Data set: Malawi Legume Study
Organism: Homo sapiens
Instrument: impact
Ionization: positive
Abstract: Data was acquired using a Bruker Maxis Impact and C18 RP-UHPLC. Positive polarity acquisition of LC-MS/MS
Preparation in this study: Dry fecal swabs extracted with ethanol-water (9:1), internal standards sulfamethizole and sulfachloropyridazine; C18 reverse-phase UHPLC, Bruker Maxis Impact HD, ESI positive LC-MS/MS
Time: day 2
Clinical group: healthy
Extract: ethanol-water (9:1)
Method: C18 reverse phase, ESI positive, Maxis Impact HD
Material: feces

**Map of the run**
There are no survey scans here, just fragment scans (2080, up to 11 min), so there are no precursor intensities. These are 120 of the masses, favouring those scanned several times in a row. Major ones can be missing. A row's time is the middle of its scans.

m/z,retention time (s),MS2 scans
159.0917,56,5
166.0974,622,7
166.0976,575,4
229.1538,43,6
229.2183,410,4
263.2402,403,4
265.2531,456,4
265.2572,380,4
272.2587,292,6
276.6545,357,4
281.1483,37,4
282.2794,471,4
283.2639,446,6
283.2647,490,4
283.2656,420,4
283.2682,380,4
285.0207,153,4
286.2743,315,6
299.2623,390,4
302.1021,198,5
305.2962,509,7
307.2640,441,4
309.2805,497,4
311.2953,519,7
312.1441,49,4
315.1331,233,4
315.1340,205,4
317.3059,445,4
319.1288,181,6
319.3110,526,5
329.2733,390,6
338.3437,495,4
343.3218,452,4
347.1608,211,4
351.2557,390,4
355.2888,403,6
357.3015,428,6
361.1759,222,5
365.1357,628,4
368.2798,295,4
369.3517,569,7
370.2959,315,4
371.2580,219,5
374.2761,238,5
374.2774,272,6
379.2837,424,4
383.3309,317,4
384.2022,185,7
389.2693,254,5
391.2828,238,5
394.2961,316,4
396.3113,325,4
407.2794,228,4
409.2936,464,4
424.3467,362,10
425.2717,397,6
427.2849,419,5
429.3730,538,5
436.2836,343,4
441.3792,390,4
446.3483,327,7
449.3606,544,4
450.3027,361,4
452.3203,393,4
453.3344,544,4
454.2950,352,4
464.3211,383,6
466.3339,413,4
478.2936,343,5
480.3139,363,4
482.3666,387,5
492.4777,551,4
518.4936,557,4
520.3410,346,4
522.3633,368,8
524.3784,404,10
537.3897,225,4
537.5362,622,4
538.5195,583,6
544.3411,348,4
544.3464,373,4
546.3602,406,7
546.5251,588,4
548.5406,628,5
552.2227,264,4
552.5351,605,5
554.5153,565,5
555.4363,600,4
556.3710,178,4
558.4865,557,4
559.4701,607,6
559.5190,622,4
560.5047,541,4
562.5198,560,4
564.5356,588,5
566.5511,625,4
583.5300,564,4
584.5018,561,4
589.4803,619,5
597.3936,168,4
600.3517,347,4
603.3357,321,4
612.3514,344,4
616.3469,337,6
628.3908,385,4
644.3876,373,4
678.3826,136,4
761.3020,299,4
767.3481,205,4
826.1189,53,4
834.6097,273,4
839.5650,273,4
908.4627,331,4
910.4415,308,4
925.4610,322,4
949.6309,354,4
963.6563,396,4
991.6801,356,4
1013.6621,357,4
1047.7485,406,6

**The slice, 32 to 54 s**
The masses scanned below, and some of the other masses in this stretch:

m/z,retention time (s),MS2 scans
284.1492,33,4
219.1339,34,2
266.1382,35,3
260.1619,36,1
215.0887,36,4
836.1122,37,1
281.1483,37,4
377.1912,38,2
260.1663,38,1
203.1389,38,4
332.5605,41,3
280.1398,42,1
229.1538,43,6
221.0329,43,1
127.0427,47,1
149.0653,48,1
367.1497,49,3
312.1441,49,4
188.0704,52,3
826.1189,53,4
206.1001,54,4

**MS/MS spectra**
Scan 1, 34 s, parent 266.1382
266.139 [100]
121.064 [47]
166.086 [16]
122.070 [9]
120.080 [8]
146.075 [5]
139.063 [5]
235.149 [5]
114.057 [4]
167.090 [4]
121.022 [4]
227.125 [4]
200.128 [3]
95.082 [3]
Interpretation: Tentative composition C14H20NO4+. (p = 0.66).
Peaks: 114.057 C5H8NO2+ (C9H12O2 lost); 120.080 C8H10N+ (C6H10O4 lost); 121.064 C8H9O+ (C6H11NO3 lost); 166.086 C9H12NO2+ (C5H8O2 lost); 200.128 C10H18NO3+ (C4H2O lost); 266.139 precursor

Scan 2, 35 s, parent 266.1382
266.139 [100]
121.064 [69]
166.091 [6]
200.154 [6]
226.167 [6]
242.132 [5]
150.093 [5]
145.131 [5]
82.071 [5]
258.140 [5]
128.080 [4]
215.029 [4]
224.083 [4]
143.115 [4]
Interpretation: The ion is C14H20NO4+. A better scan would help confirm this. (p = 0.96).
Peaks: 121.064 C8H9O+ (C6H11NO3 lost); 150.093 C9H12NO+ (C5H8O3 lost); 266.139 precursor

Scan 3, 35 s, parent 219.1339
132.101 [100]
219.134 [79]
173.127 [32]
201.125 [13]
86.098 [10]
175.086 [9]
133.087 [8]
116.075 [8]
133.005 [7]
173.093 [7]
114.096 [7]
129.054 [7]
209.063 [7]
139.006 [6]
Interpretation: [M+H]+ of C9H18N2O4; probably Serylleucine, CC(C)CC(NC(=O)C(N)CO)C(=O)O or a near isomer. (p = 0.76). Likely class: Carboxylic acids and derivatives.
Structure candidates for C9H18N2O4 [M+H]+, most likely first: Serylleucine, CC(C)CC(NC(=O)C(N)CO)C(=O)O (48%); CC(C)CC(NC(=O)C(O)CN)C(=O)O (6%); not listed (46%)
Peaks: 86.098 C5H12N+ (C4H7NO4 lost); 129.054 C6H9O3+ (C3H10N2O lost); 132.101 C6H14NO2+ (C3H5NO2 lost); 133.087 C6H13O3+ (C3H6N2O lost); 173.093 C7H13N2O3+ (C2H6O lost); 173.127 C8H17N2O2+ (CH2O2 lost); 201.125 C9H17N2O3+ (H2O lost); 219.134 precursor

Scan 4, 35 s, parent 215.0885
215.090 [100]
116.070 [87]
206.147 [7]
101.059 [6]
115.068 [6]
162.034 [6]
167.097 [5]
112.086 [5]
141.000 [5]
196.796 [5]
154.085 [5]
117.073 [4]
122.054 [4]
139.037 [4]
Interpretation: No confident formula. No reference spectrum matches.

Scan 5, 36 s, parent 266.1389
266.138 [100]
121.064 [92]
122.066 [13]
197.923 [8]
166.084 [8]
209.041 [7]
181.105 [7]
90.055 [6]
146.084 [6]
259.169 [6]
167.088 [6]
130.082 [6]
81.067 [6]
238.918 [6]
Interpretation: Tentative composition C14H20NO4+. (p = 0.66).
Peaks: 90.055 C3H8NO2+ (C11H12O2 lost); 121.064 C8H9O+ (C6H11NO3 lost); 266.138 precursor

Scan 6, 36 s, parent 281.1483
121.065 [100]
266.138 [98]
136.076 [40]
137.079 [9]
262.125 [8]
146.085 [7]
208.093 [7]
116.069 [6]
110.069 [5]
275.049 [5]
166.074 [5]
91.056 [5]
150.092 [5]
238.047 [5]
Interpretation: Tentatively Tyrosyl-Valine, CC(C)C(NC(=O)C(N)Cc1ccc(O)cc1)C(=O)O or a related isomer (C14H20N2O4, [M+H]+). A better scan would help confirm this. (p = 0.58).
Structure candidates for C14H20N2O4 [M+H]+, most likely first: Tyrosyl-Valine, CC(C)C(NC(=O)C(N)Cc1ccc(O)cc1)C(=O)O (30%); CCCC(NC(=O)C(N)Cc1ccc(O)cc1)C(=O)O (in silico) (4%); not listed (66%)
Peaks: 91.056 C7H7+ (C7H14N2O4 lost); 116.069 C5H10NO2+ (C9H11NO2 lost); 121.065 C8H9O+ (C6H12N2O3 lost); 136.076 C8H10NO+ (C6H11NO3 lost); 150.092 C9H12NO+ (C5H9NO3 lost)

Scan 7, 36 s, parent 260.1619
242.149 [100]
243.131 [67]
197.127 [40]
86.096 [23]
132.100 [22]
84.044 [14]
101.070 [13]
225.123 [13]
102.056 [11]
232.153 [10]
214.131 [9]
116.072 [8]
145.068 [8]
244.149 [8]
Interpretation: C11H22N3O4+; most likely C11H21N3O4 as [M+H]+. No structure assigned. (p = 0.76). Likely class: Carboxylic acids and derivatives.
Peaks: 84.044 C4H6NO+ (C7H16N2O3 lost); 86.096 C5H12N+ (C6H10N2O4 lost); 101.070 C4H9N2O+ (C7H13NO3 lost); 102.056 C4H8NO2+ (C7H14N2O2 lost); 116.072 C5H10NO2+ (C6H12N2O2 lost); 197.127 C10H17N2O2+ (CH5NO2 lost); 225.123 C11H17N2O3+ (H2O + NH3 lost); 242.149 C11H20N3O3+ (H2O lost)

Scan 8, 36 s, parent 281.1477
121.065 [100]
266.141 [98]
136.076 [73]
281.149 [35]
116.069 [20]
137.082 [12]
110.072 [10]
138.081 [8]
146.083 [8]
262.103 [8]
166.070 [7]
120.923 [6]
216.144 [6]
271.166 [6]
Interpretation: Tentatively Tyrosyl-Valine, CC(C)C(NC(=O)C(N)Cc1ccc(O)cc1)C(=O)O or a related isomer (C14H20N2O4, [M+H]+). A better scan would help confirm this. (p = 0.58).
Structure candidates for C14H20N2O4 [M+H]+, most likely first: Tyrosyl-Valine, CC(C)C(NC(=O)C(N)Cc1ccc(O)cc1)C(=O)O (30%); CCCC(NC(=O)C(N)Cc1ccc(O)cc1)C(=O)O (in silico) (4%); not listed (66%)
Peaks: 116.069 C5H10NO2+ (C9H11NO2 lost); 121.065 C8H9O+ (C6H12N2O3 lost); 136.076 C8H10NO+ (C6H11NO3 lost); 281.149 precursor

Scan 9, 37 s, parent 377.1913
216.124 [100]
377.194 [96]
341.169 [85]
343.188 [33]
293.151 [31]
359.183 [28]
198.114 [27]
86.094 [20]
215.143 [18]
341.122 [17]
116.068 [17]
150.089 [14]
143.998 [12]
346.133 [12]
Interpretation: Tentative composition C16H29N2O8+. This spectrum alone may not be enough to confirm it. (p = 0.50).
Peaks: 198.114 C10H16NO3+ (C6H13NO5 lost); 215.143 C15H19O+; 216.124 C10H18NO4+ (C6H11NO4 lost); 293.151 C15H21N2O4+; 341.169 C16H25N2O6+ (2 H2O lost); 359.183 C16H27N2O7+ (H2O lost); 377.194 precursor

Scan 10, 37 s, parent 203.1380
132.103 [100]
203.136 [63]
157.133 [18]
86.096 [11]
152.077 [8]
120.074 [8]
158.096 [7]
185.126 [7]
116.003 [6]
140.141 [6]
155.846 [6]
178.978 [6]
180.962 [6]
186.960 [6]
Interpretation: Precursor loses CH2O2 to 157.133. Tentative formulas, best first: C9H19N2O3+, score 0.58. Top candidate: [M+H]+ of C9H18N2O3. Under C9H19N2O3+: assigned product ions: 157.133 C8H17N2O+, 132.103 C6H14NO2+, 86.096 C5H12N+. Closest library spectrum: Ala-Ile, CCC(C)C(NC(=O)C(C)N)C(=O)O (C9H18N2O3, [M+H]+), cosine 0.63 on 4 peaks; too weak to name it.

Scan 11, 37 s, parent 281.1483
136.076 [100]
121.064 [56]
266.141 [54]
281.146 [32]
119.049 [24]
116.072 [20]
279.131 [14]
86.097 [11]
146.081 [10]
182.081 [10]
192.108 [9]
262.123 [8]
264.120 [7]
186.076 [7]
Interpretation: Tentative composition C14H21N2O4+. (p = 0.60). Likely class: Carboxylic acids and derivatives.
Peaks: 86.097 C5H12N+ (C9H9NO4 lost); 116.072 C5H10NO2+ (C9H11NO2 lost); 119.049 C8H7O+ (C6H14N2O3 lost); 121.064 C8H9O+ (C6H12N2O3 lost); 136.076 C8H10NO+ (C6H11NO3 lost); 146.081 C6H12NO3+ (C8H9NO lost); 182.081 C9H12NO3+ (C5H9NO lost); 186.076 C8H12NO4+ (C6H9N lost); 264.120 C14H18NO4+ (NH3 lost)

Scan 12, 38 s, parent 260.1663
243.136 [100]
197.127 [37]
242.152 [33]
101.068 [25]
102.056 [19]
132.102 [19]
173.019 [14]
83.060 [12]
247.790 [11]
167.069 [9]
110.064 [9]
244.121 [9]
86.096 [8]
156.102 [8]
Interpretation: Tentative composition C16H22NO2+. A better scan would help confirm this. (p = 0.84).
Peaks: 86.096 C5H12N+ (C11H10O2 lost); 102.056 C4H8NO2+ (C12H14 lost); 132.102 C6H14NO2+ (C10H8 lost); 156.102 C8H14NO2+ (C8H8 lost); 242.152 C16H20NO+ (H2O lost); 243.136 C16H19O2+ (NH3 lost)

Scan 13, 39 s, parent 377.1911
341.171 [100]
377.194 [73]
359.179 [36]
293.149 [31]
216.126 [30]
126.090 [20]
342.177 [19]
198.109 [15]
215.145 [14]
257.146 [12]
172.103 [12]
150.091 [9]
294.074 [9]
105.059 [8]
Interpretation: Tentative composition C16H29N2O8+. This spectrum alone may not be enough to confirm it. (p = 0.55).
Peaks: 126.090 C7H12NO+; 150.091 C9H12NO+; 215.145 C15H19O+; 293.149 C15H21N2O4+; 341.171 C16H25N2O6+ (2 H2O lost); 359.179 C16H27N2O7+ (H2O lost); 377.194 precursor

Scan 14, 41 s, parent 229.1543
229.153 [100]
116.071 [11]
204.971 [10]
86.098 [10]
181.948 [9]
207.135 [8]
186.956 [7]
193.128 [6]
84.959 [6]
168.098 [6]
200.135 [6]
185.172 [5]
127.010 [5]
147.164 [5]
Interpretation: The ion is C11H21N2O3+. A better scan would help confirm this.

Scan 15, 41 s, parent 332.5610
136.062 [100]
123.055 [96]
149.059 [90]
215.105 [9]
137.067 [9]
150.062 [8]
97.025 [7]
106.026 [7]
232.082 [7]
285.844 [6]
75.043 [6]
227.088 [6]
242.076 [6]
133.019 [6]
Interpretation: Small ions: 75.043 C3H7O2+. No confident formula. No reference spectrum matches.

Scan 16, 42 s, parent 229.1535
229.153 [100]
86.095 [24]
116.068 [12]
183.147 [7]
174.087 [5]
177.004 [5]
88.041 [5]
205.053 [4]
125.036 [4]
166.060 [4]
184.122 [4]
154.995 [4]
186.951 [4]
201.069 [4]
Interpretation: The ion is C11H21N2O3+. A better scan would help confirm this.

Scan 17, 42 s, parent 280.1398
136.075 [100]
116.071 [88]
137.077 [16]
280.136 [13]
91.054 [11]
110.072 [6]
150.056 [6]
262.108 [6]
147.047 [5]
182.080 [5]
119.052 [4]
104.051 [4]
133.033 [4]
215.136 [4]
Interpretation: Small ions: 116.071 C5H10NO2+. Tentative formulas, best first: C12H26NO2S2+, score 0.21. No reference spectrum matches.

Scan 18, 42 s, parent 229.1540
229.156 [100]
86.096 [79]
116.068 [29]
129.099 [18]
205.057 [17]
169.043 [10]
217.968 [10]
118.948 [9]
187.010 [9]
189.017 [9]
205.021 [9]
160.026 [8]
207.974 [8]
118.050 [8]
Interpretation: Tentative composition C11H21N2O3+.

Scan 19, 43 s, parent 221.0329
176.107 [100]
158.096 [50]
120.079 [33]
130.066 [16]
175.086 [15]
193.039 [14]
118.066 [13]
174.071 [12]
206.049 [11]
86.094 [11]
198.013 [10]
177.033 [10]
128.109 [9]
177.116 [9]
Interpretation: Precursor loses CO to 193.039. No confident formula. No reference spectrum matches.

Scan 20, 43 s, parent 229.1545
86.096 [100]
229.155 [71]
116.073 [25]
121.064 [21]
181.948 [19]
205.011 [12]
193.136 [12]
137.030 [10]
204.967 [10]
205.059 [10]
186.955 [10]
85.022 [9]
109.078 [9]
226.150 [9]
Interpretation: C11H21N2O3+; most likely C11H20N2O3 as [M+H]+. No structure assigned. (p = 0.83). Likely class: Carboxylic acids and derivatives. A better scan would help confirm this.
Structure candidates for C11H20N2O3 [M+H]+, most likely first: Leucylproline, CC(C)CC(N)C(=O)N1CCCC1C(=O)O (10%); H-Ile-Pro-OH, CCC(C)C(N)C(=O)N1CCCC1C(=O)O (4%); not listed (86%)
Peaks: 86.096 C5H12N+ (C6H9NO3 lost); 109.078 C6H9N2+ (C5H12O3 lost); 121.064 C8H9O+; 229.155 precursor

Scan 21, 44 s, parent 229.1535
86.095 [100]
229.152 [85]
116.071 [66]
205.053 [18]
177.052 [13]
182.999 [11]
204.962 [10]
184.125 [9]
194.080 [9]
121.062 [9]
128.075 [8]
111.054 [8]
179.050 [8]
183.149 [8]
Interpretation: C11H21N2O3+; most likely C11H20N2O3 as [M+H]+. No structure assigned. (p = 0.71). Likely class: Carboxylic acids and derivatives.
Peaks: 86.095 C5H12N+ (C6H9NO3 lost); 111.054 C5H7N2O+ (C6H14O2 lost); 116.071 C5H10NO2+ (C6H11NO lost); 121.062 C3H9N2O3+ (C8H12 lost); 183.149 C10H19N2O+ (CH2O2 lost); 229.152 precursor

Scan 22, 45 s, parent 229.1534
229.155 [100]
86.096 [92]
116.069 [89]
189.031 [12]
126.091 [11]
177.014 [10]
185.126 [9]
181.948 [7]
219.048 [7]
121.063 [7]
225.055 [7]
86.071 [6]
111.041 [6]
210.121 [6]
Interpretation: C11H21N2O3+; most likely C11H20N2O3 as [M+H]+. No structure assigned. (p = 0.92). Likely class: Carboxylic acids and derivatives. A better scan would help confirm this.
Structure candidates for C11H20N2O3 [M+H]+, most likely first: H-Ile-Pro-OH, CCC(C)C(N)C(=O)N1CCCC1C(=O)O (17%); Leucylproline, CC(C)CC(N)C(=O)N1CCCC1C(=O)O (13%); not listed (70%)
Peaks: 86.096 C5H12N+ (C6H9NO3 lost); 116.069 C5H10NO2+ (C6H11NO lost); 126.091 C7H12NO+ (C4H9NO2 lost); 229.155 precursor

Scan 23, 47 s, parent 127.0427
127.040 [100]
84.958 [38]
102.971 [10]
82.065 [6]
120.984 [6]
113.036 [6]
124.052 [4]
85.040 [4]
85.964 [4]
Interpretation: Reads as inorganic or metal-containing ion. (p = 0.80)

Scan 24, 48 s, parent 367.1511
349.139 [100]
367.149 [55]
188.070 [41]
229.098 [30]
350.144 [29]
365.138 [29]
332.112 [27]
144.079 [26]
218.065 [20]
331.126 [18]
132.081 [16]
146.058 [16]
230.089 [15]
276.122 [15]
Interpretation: Tentative composition C17H23N2O7+. (p = 0.59).
Peaks: 132.081 C9H10N+; 144.079 C10H10N+; 188.070 C11H10NO2+ (C6H13NO5 lost); 218.065 C8H12NO6+ (C9H11NO lost); 229.098 C13H13N2O2+ (C4H10O5 lost); 276.122 C15H18NO4+ (C2H5NO3 lost); 331.126 C17H19N2O5+ (2 H2O lost); 332.112 C17H18NO6+ (H2O + NH3 lost); 349.139 C17H21N2O6+ (H2O lost); 367.149 precursor

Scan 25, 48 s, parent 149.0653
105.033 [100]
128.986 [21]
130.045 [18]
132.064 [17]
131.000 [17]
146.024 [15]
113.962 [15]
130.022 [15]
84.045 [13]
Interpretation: Small ions: 132.064 C5H10NO3+. No confident formula. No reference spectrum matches.

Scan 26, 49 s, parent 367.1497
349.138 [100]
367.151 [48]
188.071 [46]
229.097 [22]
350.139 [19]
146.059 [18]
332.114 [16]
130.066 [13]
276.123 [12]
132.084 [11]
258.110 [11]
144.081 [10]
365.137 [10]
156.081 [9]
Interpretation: [M+H]+ of C17H22N2O7; probably 1-beta-D-Glucopyranosyl-L-tryptophan, NC(Cc1cn(C2OC(CO)C(O)C(O)C2O)c2ccccc12)C(=O)O or a near isomer. (p = 0.82).
Peaks: 130.066 C9H8N+; 144.081 C10H10N+; 146.059 C9H8NO+; 156.081 C11H10N+; 188.071 C11H10NO2+ (C6H13NO5 lost); 229.097 C13H13N2O2+ (C4H10O5 lost); 276.123 C15H18NO4+ (C2H5NO3 lost); 332.114 C17H18NO6+ (H2O + NH3 lost); 349.138 C17H21N2O6+ (H2O lost); 367.151 precursor

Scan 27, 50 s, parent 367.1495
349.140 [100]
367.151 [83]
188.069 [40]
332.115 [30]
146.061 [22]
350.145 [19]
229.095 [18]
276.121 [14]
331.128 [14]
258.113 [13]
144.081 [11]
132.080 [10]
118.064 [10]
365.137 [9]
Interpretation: Tentative composition C17H23N2O7+. (p = 0.80).
Structure candidates for C17H22N2O7 [M+H]+, most likely first: 1-beta-D-Glucopyranosyl-L-tryptophan, NC(Cc1cn(C2OC(CO)C(O)C(O)C2O)c2ccccc12)C(=O)O (15%); O=C(O)C(Cc1c[nH]c2ccccc12)NCC1(O)OCC(O)C(O)C1O (5%); not listed (80%)
Peaks: 118.064 C8H8N+; 132.080 C9H10N+; 144.081 C10H10N+; 146.061 C9H8NO+; 188.069 C11H10NO2+ (C6H13NO5 lost); 258.113 C15H16NO3+ (C2H7NO4 lost); 276.121 C15H18NO4+ (C2H5NO3 lost); 331.128 C17H19N2O5+ (2 H2O lost); 332.115 C17H18NO6+ (H2O + NH3 lost); 349.140 C17H21N2O6+ (H2O lost); 367.151 precursor

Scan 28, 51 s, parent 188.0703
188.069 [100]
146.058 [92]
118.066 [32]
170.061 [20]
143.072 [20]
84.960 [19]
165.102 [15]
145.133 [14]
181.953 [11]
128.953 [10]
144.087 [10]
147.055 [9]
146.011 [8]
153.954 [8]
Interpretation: The ion is C11H10NO2+.

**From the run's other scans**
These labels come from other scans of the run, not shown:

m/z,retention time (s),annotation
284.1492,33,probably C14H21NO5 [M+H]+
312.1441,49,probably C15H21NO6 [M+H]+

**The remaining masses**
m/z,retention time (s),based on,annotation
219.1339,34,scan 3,"likely Serylleucine or an isomer, C9H18N2O4 [M+H]+"
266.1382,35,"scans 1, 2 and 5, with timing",probably [M+H-H2O]+ of the molecule that gives 284.1492 (C14H21NO5)
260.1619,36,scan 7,probably C11H21N3O4 [M+H]+
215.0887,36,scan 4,no label
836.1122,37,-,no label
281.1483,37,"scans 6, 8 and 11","tentatively Tyrosyl-Valine or an isomer, C14H20N2O4 [M+H]+"
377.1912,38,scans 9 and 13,tentatively C16H29N2O8+
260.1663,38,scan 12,tentatively C16H22NO2+
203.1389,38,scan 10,no label
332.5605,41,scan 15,no label
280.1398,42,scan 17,no label
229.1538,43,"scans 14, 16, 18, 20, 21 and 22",probably C11H20N2O3 [M+H]+
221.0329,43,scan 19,no label
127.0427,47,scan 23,probably an inorganic or metal-containing ion
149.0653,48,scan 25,no label
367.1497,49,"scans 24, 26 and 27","likely 1-beta-D-Glucopyranosyl-L-tryptophan or an isomer, C17H22N2O7 [M+H]+"
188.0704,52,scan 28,probably C11H10NO2+
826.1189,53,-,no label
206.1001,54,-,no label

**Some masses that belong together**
- At 33 s, 2 masses probably come from one molecule, C14H21NO5: 284.1492 [M+H]+ and 266.1382 [M+H-H2O]+.